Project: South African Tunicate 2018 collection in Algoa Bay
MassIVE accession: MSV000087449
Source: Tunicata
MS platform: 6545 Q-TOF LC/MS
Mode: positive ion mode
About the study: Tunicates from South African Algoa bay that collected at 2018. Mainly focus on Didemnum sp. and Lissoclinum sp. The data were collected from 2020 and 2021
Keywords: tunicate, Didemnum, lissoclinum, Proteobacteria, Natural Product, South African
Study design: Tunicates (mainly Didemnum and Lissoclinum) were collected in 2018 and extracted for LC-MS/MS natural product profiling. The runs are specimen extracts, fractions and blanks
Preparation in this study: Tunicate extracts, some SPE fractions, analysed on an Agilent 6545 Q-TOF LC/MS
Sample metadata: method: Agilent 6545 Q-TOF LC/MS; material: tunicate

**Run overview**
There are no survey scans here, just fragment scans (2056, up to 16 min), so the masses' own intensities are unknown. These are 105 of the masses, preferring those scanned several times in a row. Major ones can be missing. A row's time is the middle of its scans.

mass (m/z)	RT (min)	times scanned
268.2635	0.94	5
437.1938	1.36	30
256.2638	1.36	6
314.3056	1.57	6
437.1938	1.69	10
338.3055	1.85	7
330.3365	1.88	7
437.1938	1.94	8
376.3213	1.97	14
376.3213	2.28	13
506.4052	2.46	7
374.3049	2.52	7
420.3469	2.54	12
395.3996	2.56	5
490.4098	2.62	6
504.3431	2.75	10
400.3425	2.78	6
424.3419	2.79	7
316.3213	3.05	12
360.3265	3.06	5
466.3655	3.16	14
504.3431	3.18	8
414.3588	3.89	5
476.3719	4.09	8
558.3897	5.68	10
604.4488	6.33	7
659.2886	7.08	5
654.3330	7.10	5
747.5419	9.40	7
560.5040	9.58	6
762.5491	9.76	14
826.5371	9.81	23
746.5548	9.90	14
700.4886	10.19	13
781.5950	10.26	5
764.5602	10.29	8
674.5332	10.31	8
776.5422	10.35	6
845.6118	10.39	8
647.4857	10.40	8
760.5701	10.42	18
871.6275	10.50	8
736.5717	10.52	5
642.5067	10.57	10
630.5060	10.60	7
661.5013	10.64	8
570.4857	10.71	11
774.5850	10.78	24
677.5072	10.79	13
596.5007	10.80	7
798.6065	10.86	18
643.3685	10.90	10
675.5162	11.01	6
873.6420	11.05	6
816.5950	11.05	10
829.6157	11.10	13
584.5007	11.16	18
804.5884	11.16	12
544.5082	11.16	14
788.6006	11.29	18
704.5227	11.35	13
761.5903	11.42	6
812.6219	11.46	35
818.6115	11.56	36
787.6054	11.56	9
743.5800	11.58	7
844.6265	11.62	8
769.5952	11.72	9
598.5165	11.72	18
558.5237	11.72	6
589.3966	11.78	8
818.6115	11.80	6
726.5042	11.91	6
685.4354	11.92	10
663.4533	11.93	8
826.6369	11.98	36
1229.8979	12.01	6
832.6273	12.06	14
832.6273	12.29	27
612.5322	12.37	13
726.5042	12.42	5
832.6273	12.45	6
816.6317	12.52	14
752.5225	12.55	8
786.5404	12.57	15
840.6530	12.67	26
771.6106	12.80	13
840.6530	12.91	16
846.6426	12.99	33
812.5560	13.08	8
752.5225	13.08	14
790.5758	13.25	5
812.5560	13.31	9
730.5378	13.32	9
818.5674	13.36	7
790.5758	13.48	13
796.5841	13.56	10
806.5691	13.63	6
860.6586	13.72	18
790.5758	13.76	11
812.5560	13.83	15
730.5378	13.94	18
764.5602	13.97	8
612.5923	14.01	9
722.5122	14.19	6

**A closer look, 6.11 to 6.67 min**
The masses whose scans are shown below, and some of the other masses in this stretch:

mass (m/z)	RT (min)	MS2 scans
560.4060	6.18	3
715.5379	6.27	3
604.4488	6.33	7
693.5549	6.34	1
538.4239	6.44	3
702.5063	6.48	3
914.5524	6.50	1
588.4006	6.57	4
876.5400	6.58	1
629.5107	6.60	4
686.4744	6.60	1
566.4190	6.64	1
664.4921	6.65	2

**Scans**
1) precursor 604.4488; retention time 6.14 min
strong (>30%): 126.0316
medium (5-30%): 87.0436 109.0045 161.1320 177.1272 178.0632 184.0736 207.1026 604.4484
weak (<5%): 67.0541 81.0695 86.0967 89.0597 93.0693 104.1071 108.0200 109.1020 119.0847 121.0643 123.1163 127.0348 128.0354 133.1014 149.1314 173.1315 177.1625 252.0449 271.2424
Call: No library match. Candidate ion formulas, none certain: C36H63NO4P+, score 0.37. By mass alone: 161.1320 C12H17+, 87.0436 C4H7O2+.

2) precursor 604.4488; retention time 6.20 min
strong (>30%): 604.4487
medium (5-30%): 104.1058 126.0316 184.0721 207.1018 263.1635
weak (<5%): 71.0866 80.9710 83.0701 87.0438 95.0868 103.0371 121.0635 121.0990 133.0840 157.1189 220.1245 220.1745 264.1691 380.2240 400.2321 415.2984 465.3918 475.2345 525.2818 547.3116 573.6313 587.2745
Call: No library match. No formula scored well. By mass alone: 104.1058 C5H14NO+, 87.0438 C4H7O2+.

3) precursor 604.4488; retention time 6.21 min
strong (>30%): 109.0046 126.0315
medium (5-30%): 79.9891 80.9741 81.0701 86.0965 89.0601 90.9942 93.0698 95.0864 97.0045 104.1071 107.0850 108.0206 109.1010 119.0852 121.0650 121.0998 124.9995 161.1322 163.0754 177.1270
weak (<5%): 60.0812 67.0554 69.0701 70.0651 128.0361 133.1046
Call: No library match. Candidate ion formulas, none certain: C36H63NO4P+, score 0.15. By mass alone: 121.0650 C8H9O+, 119.0852 C9H11+, 109.1010 C8H13+, 86.0965 C5H12N+, 81.0701 C6H9+.

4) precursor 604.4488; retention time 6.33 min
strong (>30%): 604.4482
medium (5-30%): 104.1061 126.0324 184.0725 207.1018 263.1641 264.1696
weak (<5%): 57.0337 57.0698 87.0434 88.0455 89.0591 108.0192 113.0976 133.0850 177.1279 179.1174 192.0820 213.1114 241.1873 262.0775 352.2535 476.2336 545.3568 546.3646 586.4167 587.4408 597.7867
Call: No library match. No formula scored well. By mass alone: 104.1061 C5H14NO+, 89.0591 C4H9O2+, 87.0434 C4H7O2+, 57.0698 C4H9+, 57.0337 C3H5O+.

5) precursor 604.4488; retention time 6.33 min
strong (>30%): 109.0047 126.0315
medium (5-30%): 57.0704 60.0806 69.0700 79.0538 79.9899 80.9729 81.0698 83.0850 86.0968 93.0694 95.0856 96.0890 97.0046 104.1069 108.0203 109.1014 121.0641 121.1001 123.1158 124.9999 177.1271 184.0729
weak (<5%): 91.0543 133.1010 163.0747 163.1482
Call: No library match. Candidate ion formulas, none certain: C36H63NO4P+, score 0.18. By mass alone: 104.1069 C5H14NO+, 95.0856 C7H11+, 86.0968 C5H12N+, 81.0698 C6H9+, 60.0806 C3H10N+.

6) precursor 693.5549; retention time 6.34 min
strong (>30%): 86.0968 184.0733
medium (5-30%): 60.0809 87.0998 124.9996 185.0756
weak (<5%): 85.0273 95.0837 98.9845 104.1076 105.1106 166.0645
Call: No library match. Candidate ion formulas, none certain: C37H78N2O7P+, score 0.58. If right, neutral C37H77N2O7P, [M+H]+. By mass alone: 86.0968 C5H12N+, 60.0809 C3H10N+.

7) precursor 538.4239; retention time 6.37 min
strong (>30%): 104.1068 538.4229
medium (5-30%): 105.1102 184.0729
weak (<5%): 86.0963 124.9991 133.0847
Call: C28H61NO6P+; most likely C28H60NO6P as [M+H]+. No structure assigned. Likely class: Glycerophospholipids.

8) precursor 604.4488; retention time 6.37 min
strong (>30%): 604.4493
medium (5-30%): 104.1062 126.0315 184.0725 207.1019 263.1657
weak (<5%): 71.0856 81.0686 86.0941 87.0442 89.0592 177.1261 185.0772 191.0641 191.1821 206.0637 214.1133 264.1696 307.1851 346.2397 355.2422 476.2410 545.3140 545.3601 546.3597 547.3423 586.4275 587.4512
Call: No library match. No formula scored well. By mass alone: 104.1062 C5H14NO+, 89.0592 C4H9O2+, 87.0442 C4H7O2+, 71.0856 C5H11+.

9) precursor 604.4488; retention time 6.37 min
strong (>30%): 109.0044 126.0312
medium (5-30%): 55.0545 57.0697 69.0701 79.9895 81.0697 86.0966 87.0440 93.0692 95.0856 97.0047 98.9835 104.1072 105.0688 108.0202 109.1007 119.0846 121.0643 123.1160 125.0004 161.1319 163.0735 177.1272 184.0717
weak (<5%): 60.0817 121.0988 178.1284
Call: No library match. No formula scored well. By mass alone: 105.0688 C8H9+, 104.1072 C5H14NO+, 93.0692 C7H9+, 86.0966 C5H12N+, 81.0697 C6H9+.

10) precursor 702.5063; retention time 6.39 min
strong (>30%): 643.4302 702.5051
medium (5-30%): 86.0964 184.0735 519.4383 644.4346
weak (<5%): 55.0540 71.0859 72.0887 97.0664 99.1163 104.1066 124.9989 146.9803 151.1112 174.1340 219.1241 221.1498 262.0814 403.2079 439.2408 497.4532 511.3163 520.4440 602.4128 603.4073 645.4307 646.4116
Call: Probably PC 30:2, C38H72NO8P, as [M+H]+.

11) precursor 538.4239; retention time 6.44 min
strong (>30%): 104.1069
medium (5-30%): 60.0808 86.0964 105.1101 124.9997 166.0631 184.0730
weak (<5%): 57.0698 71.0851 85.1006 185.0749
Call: C28H61NO6P+; most likely C28H60NO6P as [M+H]+. No structure assigned.

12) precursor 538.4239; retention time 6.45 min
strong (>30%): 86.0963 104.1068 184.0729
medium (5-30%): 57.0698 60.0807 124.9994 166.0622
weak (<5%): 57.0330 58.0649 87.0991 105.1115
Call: C28H61NO6P+; most likely C28H60NO6P as [M+H]+. No structure assigned. Likely class: Glycerophospholipids.

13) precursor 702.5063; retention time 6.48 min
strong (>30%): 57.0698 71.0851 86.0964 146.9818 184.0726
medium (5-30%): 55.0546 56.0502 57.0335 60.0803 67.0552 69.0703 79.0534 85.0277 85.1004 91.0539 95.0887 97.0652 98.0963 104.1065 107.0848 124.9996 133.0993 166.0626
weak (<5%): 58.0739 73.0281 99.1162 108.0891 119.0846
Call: Probably PC 30:2, C38H72NO8P, as [M+H]+. This scan alone may not settle the call.

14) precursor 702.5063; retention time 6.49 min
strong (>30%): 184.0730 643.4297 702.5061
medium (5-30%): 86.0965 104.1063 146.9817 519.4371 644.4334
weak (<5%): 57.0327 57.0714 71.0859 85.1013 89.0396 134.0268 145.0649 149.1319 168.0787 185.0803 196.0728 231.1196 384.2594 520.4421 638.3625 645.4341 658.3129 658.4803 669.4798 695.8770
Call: [M+H]+ of PC 30:2, C38H72NO8P.

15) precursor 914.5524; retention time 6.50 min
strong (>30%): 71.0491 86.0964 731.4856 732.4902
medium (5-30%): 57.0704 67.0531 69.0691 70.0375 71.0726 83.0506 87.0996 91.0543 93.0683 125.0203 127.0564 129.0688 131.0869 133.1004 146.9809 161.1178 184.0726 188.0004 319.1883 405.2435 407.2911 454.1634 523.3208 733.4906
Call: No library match. No formula scored well. By mass alone: 133.1004 C10H13+, 91.0543 C7H7+, 86.0964 C5H12N+, 71.0491 C4H7O+, 69.0691 C5H9+.

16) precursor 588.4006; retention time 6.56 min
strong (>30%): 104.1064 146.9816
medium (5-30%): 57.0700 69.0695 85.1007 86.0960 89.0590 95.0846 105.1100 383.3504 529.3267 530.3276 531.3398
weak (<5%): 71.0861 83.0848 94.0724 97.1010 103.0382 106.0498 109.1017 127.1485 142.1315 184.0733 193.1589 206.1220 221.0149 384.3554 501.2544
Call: A weak lead: LPC 21:0, C29H60NO7P, [M+Na]+.

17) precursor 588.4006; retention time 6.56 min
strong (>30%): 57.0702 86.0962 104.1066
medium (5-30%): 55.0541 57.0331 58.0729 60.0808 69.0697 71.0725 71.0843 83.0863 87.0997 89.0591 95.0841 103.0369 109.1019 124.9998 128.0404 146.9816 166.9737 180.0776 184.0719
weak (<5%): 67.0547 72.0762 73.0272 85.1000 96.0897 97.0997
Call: A weak lead: LPC 21:0, C29H60NO7P, [M+Na]+.

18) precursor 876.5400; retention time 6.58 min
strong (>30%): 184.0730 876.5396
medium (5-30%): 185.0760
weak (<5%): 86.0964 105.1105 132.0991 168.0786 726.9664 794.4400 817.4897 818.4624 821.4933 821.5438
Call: C48H79NO11P+; most likely C48H78NO11P as [M+H]+. No structure assigned. Likely class: Glycerophospholipids.

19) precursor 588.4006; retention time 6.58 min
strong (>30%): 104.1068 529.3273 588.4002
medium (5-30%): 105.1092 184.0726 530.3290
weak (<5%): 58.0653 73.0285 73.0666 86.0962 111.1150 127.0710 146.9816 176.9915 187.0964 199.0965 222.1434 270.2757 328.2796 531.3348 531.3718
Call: A weak lead: LPC 21:0, C29H60NO7P, [M+Na]+.

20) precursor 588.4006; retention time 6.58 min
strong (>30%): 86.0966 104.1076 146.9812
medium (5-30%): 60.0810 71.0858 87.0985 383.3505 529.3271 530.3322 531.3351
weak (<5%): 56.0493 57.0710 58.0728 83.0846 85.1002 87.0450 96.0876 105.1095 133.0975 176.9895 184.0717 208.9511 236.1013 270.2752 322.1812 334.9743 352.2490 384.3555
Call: A weak lead: LPC 21:0, C29H60NO7P, [M+Na]+.

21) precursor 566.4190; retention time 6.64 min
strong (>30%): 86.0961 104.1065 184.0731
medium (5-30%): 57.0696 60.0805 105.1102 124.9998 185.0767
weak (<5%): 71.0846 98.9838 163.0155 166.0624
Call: Appears at about the same time as scan 16, and the two masses fit one molecule, C29H60NO7P, as [M+Na]+ there and [M+H]+ here. [M+H]+ of LPC 21:0, C29H60NO7P (rule-based lipid annotation). Branching and the place of the chain on the backbone are not determined.

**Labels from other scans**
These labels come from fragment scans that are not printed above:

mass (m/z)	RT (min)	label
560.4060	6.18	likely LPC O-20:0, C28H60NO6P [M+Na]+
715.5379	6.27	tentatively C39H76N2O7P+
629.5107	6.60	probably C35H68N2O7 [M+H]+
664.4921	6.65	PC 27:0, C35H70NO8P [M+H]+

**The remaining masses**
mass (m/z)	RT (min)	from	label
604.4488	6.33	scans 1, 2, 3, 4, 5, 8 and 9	unknown
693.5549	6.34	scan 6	unknown
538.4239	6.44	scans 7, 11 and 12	probably C28H60NO6P [M+H]+
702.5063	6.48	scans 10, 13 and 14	likely PC 30:2, C38H72NO8P [M+H]+
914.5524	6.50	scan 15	unknown
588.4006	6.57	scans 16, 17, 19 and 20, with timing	probably [M+Na]+ of the molecule that gives 566.4190 (LPC 21:0)
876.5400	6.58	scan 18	probably C48H78NO11P [M+H]+
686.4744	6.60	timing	probably [M+Na]+ of the molecule that gives 664.4921 (PC 27:0)
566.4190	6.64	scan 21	LPC 21:0, C29H60NO7P [M+H]+

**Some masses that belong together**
- At 6.64 min, 2 masses probably come from one molecule, LPC 21:0 (C29H60NO7P): 566.4190 [M+H]+ and 588.4006 [M+Na]+.
- At 6.65 min, 2 masses probably come from one molecule, PC 27:0 (C35H70NO8P): 664.4921 [M+H]+ and 686.4744 [M+Na]+.